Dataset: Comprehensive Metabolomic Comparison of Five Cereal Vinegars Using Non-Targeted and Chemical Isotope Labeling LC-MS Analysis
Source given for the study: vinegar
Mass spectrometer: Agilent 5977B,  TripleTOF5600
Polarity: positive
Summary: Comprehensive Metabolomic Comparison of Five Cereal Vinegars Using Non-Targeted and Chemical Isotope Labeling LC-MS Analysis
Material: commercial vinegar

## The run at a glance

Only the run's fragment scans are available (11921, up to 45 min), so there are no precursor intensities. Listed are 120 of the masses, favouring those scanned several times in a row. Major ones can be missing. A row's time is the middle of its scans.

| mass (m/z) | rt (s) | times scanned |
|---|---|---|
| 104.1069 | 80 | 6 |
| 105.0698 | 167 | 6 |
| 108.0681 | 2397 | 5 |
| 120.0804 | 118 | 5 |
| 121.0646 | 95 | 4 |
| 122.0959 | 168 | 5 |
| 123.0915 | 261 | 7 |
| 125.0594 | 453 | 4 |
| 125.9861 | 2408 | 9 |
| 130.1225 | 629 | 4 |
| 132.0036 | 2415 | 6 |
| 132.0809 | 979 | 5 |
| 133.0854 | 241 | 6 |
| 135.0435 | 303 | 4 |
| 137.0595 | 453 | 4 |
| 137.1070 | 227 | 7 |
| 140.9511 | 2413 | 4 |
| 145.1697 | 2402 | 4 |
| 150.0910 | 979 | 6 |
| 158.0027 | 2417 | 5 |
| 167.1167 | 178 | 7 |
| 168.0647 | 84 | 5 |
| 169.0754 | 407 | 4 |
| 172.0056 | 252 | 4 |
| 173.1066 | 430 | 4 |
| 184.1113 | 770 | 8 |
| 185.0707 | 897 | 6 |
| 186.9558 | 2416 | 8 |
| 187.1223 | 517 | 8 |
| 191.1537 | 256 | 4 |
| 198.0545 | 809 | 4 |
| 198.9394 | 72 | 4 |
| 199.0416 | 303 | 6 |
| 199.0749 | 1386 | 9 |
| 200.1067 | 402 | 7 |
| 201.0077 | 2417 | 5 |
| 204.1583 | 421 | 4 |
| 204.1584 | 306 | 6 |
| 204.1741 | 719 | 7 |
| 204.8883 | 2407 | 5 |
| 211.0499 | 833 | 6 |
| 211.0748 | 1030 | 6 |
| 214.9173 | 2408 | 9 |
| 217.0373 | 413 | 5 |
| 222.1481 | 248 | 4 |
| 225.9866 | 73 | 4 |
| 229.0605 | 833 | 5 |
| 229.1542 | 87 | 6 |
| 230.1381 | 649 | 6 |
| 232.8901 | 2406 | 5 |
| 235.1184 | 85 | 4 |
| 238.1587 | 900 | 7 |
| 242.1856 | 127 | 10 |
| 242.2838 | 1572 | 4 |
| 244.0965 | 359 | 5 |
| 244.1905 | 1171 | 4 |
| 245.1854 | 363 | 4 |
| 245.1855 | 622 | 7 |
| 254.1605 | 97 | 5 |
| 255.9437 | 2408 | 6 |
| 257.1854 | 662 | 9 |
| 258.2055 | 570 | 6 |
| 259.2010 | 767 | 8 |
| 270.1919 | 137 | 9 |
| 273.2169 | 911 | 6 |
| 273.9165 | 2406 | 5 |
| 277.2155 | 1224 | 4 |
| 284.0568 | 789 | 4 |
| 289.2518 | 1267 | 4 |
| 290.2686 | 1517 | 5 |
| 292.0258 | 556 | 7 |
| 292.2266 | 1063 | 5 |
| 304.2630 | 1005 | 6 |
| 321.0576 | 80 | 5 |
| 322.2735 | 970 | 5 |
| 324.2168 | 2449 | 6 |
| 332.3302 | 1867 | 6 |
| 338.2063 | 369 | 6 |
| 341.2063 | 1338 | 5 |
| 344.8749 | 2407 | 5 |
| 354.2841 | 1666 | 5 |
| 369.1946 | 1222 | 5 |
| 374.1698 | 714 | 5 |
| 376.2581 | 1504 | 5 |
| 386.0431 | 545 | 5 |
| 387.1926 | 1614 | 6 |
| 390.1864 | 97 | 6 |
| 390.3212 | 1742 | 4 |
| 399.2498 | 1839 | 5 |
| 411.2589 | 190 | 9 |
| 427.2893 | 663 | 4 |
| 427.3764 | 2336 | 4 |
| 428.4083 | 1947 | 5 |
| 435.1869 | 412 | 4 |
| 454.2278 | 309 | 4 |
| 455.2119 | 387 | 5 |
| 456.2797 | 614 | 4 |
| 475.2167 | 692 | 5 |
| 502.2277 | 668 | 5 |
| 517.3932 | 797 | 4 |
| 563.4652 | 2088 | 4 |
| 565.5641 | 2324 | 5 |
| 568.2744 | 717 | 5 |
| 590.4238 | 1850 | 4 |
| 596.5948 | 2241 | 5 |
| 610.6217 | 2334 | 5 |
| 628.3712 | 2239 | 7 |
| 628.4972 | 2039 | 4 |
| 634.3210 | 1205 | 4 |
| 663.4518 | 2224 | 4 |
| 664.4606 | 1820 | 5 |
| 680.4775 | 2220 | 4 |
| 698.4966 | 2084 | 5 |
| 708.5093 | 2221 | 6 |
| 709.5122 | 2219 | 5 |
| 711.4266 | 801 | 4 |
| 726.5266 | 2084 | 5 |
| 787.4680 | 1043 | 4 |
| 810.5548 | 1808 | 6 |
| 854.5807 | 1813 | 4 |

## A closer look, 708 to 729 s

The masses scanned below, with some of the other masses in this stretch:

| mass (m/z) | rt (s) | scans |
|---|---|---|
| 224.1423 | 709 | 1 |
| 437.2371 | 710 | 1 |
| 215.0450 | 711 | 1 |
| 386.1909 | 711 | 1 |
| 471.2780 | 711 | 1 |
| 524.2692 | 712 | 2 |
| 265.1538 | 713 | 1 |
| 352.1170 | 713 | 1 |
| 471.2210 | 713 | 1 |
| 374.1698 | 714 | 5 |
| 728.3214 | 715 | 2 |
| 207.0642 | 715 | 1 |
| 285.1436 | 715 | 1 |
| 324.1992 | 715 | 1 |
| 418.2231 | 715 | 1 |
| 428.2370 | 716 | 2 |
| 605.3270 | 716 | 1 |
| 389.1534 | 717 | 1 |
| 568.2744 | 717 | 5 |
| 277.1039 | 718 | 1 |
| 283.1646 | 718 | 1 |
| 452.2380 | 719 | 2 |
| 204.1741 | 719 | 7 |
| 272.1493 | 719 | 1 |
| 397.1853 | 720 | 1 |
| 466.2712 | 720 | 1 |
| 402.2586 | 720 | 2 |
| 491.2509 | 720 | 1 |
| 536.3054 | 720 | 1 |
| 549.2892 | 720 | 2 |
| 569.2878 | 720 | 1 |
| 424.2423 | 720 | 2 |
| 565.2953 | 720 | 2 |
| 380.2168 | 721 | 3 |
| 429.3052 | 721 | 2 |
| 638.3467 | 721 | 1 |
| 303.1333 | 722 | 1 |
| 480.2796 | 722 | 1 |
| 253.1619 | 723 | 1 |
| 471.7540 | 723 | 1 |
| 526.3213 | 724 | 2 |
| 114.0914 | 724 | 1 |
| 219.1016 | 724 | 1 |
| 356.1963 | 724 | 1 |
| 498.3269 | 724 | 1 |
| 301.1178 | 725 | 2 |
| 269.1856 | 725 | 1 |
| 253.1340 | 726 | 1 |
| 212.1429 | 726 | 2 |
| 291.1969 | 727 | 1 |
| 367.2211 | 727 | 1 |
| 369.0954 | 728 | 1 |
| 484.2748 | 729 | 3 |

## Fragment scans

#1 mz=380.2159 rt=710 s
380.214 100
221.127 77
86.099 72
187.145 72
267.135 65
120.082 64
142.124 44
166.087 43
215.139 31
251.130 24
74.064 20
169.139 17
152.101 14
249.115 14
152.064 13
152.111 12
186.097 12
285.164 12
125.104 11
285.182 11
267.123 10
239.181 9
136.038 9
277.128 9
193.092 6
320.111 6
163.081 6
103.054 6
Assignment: Small ions: 120.082 C8H10N+, 103.054 C8H7+. Possible markers: 120.082 (phenylalanine immonium).

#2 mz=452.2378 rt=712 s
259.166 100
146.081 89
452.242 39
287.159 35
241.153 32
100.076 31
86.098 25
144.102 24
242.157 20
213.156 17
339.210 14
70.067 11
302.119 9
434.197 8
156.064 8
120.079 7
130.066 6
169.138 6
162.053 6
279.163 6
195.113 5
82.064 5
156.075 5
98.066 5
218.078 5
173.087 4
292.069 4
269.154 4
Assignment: Likely formula C22H33N3O7 ([M+H]+, ion C22H34N3O7+). Likely class: Carboxylic acids and derivatives.
Peak assignments: m/z 82.064 C5H8N+; m/z 100.076 C5H10NO+; m/z 130.066 C9H8N+; m/z 144.102 C7H14NO2+; m/z 146.081 C6H12NO3+; m/z 195.113 C10H15N2O2+; m/z 259.166 C12H23N2O4+ loss of C10H11NO3; m/z 287.159 C13H23N2O5+ loss of C9H11NO2; m/z 452.242 C22H34N3O7+ precursor

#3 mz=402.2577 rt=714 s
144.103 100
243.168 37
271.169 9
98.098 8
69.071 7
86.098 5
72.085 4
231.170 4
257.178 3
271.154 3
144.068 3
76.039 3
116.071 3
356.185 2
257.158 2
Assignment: Likely formula C19H35N3O6 ([M+H]+, ion C19H36N3O6+). Likely class: Carboxylic acids and derivatives.
Peak assignments: m/z 69.071 C5H9+; m/z 98.098 C6H12N+; m/z 144.103 C7H14NO2+; m/z 271.169 C18H23O2+

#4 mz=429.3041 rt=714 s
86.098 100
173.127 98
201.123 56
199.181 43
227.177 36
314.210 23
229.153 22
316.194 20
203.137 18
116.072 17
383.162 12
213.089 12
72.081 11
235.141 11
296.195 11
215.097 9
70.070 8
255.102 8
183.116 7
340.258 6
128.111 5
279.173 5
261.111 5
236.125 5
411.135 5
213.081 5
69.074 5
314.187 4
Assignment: Likely formula C21H40N4O5 ([M+H]+, ion C21H41N4O5+).
Peak assignments: m/z 72.081 C4H10N+; m/z 173.127 C8H17N2O2+; m/z 183.116 C14H15+; m/z 199.181 C11H23N2O+; m/z 201.123 C9H17N2O3+; m/z 213.089 C12H11N3O+•; m/z 236.125 C8H18N3O5+ loss of C13H23N; m/z 296.195 C15H26N3O3+ loss of C6H15NO2; m/z 340.258 C18H34N3O3+ loss of C3H7NO2

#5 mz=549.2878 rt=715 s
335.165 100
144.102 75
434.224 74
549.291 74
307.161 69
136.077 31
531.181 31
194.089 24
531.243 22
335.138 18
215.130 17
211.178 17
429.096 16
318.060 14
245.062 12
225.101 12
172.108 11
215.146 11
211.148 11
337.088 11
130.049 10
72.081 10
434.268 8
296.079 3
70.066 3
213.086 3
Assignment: Small ions: 136.077 C8H10NO+, 72.081 C4H10N+. Possible markers: 136.077 (tyrosine immonium).

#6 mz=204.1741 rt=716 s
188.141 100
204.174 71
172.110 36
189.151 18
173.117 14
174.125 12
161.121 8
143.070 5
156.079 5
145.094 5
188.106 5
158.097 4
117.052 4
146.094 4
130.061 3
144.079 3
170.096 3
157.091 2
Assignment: Best ion formula, uncertain: C14H22N+. The call may need more than this one scan. Much of the strong signal is not assigned to this ion.

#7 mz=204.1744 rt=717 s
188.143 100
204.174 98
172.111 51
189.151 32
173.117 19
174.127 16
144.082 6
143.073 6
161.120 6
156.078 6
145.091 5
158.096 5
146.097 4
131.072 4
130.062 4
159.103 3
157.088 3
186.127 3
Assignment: The ion is C14H22N+.
Peak assignments: m/z 146.097 C10H12N+ loss of C4H10; m/z 174.127 C12H16N+ loss of C2H6; m/z 188.143 C13H18N+ loss of CH4; m/z 189.151 C13H19N+•; m/z 204.174 C14H22N+ precursor

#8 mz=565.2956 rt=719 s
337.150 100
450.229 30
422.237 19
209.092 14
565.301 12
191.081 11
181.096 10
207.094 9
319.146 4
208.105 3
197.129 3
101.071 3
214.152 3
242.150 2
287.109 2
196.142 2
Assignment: Likely formula C26H40N6O8 ([M+H]+, ion C26H41N6O8+).
Peak assignments: m/z 191.081 C10H11N2O2+; m/z 209.092 C10H13N2O3+; m/z 337.150 C15H21N4O5+; m/z 450.229 C25H30N4O4+•; m/z 565.301 C26H41N6O8+ precursor
Candidates for C26H40N6O8 [M+H]+, with the chance of each: CCC(C)C(NC(=O)C(CCC(N)=O)NC(=O)C1CCCN1C(=O)C1CCC(=O)N1)C(=O)N1CCCC1C(=O)O (in silico), p=0.13; CC(C)CC(NC(=O)C(CCC(N)=O)NC(=O)C1CCCN1C(=O)C1CCC(=O)N1)C(=O)N1CCCC1C(=O)O (in silico), p=0.04; not listed, p=0.83

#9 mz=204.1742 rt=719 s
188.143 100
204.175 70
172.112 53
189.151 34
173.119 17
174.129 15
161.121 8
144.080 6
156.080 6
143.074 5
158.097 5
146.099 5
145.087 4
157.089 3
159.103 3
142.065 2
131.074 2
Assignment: The ion is C14H22N+.
Peak assignments: m/z 174.129 C12H16N+ loss of C2H6; m/z 188.143 C13H18N+ loss of CH4; m/z 189.151 C13H19N+•; m/z 204.175 C14H22N+ precursor

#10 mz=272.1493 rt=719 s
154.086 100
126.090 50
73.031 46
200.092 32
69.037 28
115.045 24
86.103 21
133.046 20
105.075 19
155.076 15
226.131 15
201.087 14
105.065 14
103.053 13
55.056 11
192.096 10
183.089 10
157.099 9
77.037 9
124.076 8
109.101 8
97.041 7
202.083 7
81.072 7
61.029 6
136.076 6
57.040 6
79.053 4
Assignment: Small ions: 109.101 C8H13+, 105.065 C3H9N2O2+, 61.029 C2H5O2+.

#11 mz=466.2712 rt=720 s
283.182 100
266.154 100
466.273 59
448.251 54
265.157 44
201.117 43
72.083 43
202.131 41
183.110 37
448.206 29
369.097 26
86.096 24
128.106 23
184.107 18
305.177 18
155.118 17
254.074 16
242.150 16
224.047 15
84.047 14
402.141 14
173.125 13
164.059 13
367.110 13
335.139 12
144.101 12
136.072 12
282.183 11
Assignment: Best ion formula, uncertain: C23H37N4O6+. What was isolated is the M+1 isotope of that ion.

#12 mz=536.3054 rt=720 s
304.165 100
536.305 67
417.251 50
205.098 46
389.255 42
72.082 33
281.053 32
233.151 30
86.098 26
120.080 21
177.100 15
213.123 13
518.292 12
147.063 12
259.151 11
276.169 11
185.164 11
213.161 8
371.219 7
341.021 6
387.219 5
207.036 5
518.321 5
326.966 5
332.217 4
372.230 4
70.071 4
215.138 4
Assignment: Likely formula C26H41N5O7 ([M+H]+, ion C26H42N5O7+).
Peak assignments: m/z 120.080 C8H10N+; m/z 185.164 C10H21N2O+; m/z 205.098 C11H13N2O2+; m/z 207.036 C4H7N4O6+; m/z 213.123 C10H17N2O3+; m/z 213.161 C11H21N2O2+; m/z 233.151 C10H21N2O4+; m/z 304.165 C16H22N3O3+; m/z 332.217 C15H30N3O5+; m/z 372.230 C21H30N3O3+ loss of C5H12N2O4; m/z 417.251 C22H33N4O4+ loss of C4H9NO3; m/z 536.305 C26H42N5O7+ precursor

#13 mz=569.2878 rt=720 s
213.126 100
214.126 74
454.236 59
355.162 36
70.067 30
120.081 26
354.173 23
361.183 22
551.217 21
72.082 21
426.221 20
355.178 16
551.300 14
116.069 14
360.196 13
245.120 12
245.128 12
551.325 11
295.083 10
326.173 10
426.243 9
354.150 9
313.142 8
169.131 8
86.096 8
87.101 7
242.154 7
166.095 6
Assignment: Small ions: 120.081 C8H10N+, 86.096 C5H12N+. Possible markers: 120.081 (phenylalanine immonium).

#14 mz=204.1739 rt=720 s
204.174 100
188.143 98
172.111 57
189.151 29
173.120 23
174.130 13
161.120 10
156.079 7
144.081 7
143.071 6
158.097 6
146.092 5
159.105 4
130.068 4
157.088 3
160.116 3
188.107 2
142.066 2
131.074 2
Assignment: The ion is C14H22N+.
Peak assignments: m/z 161.120 C11H15N+•; m/z 188.143 C13H18N+ loss of CH4; m/z 189.151 C13H19N+•; m/z 204.174 C14H22N+ precursor

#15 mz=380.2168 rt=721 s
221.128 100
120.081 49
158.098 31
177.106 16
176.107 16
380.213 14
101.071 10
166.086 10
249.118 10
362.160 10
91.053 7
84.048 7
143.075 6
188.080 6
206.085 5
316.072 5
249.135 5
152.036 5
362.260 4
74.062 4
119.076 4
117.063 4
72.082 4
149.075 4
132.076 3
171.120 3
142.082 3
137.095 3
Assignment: Tentatively Thr-Phe-Leu, CC(C)CC(NC(=O)C(Cc1ccccc1)NC(=O)C(N)C(C)O)C(=O)O or a related isomer (C19H29N3O5, [M+H]+). Likely class: Polypeptides.
Peak assignments: m/z 101.071 C4H9N2O+; m/z 120.081 C8H10N+; m/z 158.098 C11H12N+; m/z 166.086 C9H12NO2+; m/z 176.107 C11H14NO+; m/z 221.128 C12H17N2O2+ loss of C7H13NO3
Candidates for C19H29N3O5 [M+H]+, with the chance of each: Thr-Phe-Leu, CC(C)CC(NC(=O)C(Cc1ccccc1)NC(=O)C(N)C(C)O)C(=O)O, p=0.22; Thr-Phe-Ile, CCC(C)C(NC(=O)C(Cc1ccccc1)NC(=O)C(N)C(C)O)C(=O)O, p=0.09; not listed, p=0.69

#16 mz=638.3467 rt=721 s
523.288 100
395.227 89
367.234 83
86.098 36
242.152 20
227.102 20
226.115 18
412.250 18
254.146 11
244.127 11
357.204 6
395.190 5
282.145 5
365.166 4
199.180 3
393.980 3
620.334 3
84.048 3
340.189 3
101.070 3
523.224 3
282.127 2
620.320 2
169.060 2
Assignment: Likely formula C29H47N7O9 ([M+H]+, ion C29H48N7O9+). Likely class: Polypeptides.
Peak assignments: m/z 226.115 C5H16N5O5+; m/z 227.102 C10H15N2O4+; m/z 244.127 C5H18N5O6+; m/z 254.146 C7H20N5O5+

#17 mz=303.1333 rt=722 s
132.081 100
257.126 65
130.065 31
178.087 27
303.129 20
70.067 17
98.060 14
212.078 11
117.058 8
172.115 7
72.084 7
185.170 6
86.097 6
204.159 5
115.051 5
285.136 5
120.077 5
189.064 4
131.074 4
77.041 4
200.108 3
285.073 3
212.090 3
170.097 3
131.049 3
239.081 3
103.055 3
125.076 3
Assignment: Likely formula C16H18N2O4 ([M+H]+, ion C16H19N2O4+). Likely class: Carboxylic acids and derivatives.
Peak assignments: m/z 86.097 C5H12N+; m/z 98.060 C5H8NO+; m/z 115.051 C4H7N2O2+ loss of C12H12O2; m/z 130.065 C9H8N+ loss of C7H11NO4; m/z 132.081 C9H10N+ loss of C7H9NO4; m/z 178.087 C10H12NO2+ loss of C6H7NO2
Candidates for C16H18N2O4 [M+H]+, with the chance of each: O=C(O)CN1C(=O)C2CCCN2C(=O)C1Cc1ccccc1 (in silico), p=0.16; not listed, p=0.84

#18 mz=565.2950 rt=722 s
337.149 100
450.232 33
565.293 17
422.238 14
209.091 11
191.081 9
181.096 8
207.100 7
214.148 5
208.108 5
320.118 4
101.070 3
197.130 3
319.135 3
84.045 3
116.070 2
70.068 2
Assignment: Likely formula C26H40N6O8 ([M+H]+, ion C26H41N6O8+).
Peak assignments: m/z 181.096 C9H13N2O2+; m/z 191.081 C10H11N2O2+; m/z 207.100 C8H11N6O+; m/z 208.108 C10H14N3O2+; m/z 209.091 C10H13N2O3+; m/z 337.149 C15H21N4O5+; m/z 422.238 C20H32N5O5+ loss of C6H9NO3; m/z 450.232 C21H32N5O6+ loss of C5H9NO2; m/z 565.293 C26H41N6O8+ precursor
Candidates for C26H40N6O8 [M+H]+, with the chance of each: CCC(C)C(NC(=O)C(CCC(N)=O)NC(=O)C1CCCN1C(=O)C1CCC(=O)N1)C(=O)N1CCCC1C(=O)O (in silico), p=0.13; CC(C)CC(NC(=O)C(CCC(N)=O)NC(=O)C1CCCN1C(=O)C1CCC(=O)N1)C(=O)N1CCCC1C(=O)O (in silico), p=0.04; not listed, p=0.83

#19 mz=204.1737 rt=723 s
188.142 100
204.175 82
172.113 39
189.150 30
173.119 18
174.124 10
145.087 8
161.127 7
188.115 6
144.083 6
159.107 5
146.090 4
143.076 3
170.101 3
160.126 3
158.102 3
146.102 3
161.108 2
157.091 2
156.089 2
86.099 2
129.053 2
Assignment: Best ion formula, uncertain: C14H22N+. The call may need more than this one scan.

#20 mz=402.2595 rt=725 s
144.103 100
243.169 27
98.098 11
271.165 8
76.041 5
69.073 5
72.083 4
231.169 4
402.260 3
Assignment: Likely formula C19H35N3O6 ([M+H]+, ion C19H36N3O6+). Likely class: Carboxylic acids and derivatives.
Peak assignments: m/z 144.103 C7H14NO2+; m/z 243.169 C12H23N2O3+ loss of C7H13NO3; m/z 271.165 C13H23N2O4+ loss of C6H13NO2; m/z 402.260 C19H36N3O6+ precursor

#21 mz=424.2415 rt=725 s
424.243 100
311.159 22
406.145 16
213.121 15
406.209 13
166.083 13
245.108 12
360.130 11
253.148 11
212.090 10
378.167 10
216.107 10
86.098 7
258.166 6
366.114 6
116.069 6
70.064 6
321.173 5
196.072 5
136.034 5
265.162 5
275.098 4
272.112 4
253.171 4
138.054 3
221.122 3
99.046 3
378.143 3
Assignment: Likely formula C19H35N3O6 ([M+Na]+, ion C19H35N3NaO6+). Likely class: Carboxylic acids and derivatives. This ion alone may not settle the call.
Peak assignments: m/z 70.064 C4H8N+; m/z 138.054 C5H9NNaO2+; m/z 196.072 C8H10N3O3+; m/z 212.090 C8H15NNaO4+; m/z 213.121 C8H18N2NaO3+; m/z 253.148 C17H19NO+•; m/z 253.171 C17H21N2+; m/z 424.243 C19H35N3NaO6+ precursor

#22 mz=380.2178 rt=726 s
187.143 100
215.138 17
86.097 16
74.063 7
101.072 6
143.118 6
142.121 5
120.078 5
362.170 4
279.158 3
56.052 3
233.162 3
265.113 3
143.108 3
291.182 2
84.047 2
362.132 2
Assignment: Tentatively Thr-Ile-Phe, CCC(C)C(NC(=O)C(N)C(C)O)C(=O)NC(Cc1ccccc1)C(=O)O or a related isomer (C19H29N3O5, [M+H]+). Likely class: Polypeptides.
Peak assignments: m/z 86.097 C5H12N+; m/z 101.072 C4H9N2O+; m/z 143.118 C7H15N2O+; m/z 187.143 C9H19N2O2+ loss of C10H11NO3; m/z 215.138 C10H19N2O3+ loss of C9H11NO2
Candidates for C19H29N3O5 [M+H]+, with the chance of each: Thr-Ile-Phe, CCC(C)C(NC(=O)C(N)C(C)O)C(=O)NC(Cc1ccccc1)C(=O)O, p=0.25; Thr-Leu-Phe, CC(C)CC(NC(=O)C(N)C(C)O)C(=O)NC(Cc1ccccc1)C(=O)O, p=0.07; not listed, p=0.68

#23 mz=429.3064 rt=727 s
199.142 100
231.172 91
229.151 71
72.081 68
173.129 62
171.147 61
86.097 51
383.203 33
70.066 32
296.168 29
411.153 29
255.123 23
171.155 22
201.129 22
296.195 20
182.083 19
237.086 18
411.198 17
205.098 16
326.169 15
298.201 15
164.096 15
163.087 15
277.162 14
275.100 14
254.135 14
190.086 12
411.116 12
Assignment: Small ions: 86.097 C5H12N+, 72.081 C4H10N+, 70.066 C4H8N+. Possible markers: 86.097 (leucine or isoleucine immonium), 70.066 (proline immonium).

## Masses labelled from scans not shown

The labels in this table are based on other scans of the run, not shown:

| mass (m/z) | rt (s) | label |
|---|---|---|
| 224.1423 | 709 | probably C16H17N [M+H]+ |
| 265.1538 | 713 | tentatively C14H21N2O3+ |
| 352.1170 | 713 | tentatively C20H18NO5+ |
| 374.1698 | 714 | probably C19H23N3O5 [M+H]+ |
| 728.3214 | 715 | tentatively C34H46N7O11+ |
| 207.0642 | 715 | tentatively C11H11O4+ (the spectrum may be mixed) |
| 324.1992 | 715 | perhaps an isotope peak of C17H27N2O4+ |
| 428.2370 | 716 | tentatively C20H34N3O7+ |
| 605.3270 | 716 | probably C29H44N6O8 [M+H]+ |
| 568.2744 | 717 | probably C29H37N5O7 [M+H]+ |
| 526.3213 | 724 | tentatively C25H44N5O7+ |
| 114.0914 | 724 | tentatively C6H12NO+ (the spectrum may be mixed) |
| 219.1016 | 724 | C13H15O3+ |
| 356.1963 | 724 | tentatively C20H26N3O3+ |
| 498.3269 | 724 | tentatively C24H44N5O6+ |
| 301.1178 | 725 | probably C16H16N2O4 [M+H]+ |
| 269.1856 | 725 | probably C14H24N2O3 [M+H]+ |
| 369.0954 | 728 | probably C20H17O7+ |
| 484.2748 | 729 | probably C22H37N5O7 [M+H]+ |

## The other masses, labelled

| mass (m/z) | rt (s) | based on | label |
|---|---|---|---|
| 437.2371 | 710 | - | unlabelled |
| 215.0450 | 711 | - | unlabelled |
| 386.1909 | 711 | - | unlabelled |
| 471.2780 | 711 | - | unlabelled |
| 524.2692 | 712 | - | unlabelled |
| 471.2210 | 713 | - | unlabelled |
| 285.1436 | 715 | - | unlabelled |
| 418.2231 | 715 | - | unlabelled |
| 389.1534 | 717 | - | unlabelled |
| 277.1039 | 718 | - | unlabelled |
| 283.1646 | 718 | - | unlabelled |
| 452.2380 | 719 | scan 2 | probably C22H33N3O7 [M+H]+ |
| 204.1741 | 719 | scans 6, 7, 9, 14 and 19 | tentatively C14H22N+ (the spectrum may be mixed) |
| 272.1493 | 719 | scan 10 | unlabelled |
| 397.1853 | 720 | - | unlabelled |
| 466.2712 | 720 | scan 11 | perhaps an isotope peak of C23H37N4O6+ |
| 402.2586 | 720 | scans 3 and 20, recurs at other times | probably C19H35N3O6 [M+H]+ (perhaps background, or a peak's tail) |
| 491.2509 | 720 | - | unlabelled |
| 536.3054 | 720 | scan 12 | probably C26H41N5O7 [M+H]+ |
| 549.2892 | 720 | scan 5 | unlabelled |
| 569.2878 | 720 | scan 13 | unlabelled |
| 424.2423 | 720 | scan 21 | probably C19H35N3O6 [M+Na]+ |
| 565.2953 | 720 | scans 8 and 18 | probably C26H40N6O8 [M+H]+ |
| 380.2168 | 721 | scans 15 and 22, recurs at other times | tentatively Thr-Phe-Leu or an isomer, C19H29N3O5 [M+H]+ (perhaps background, or a peak's tail) |
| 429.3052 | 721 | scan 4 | probably C21H40N4O5 [M+H]+ |
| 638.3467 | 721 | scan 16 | probably C29H47N7O9 [M+H]+ |
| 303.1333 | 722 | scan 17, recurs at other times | probably C16H18N2O4 [M+H]+ (perhaps background, or a peak's tail) |
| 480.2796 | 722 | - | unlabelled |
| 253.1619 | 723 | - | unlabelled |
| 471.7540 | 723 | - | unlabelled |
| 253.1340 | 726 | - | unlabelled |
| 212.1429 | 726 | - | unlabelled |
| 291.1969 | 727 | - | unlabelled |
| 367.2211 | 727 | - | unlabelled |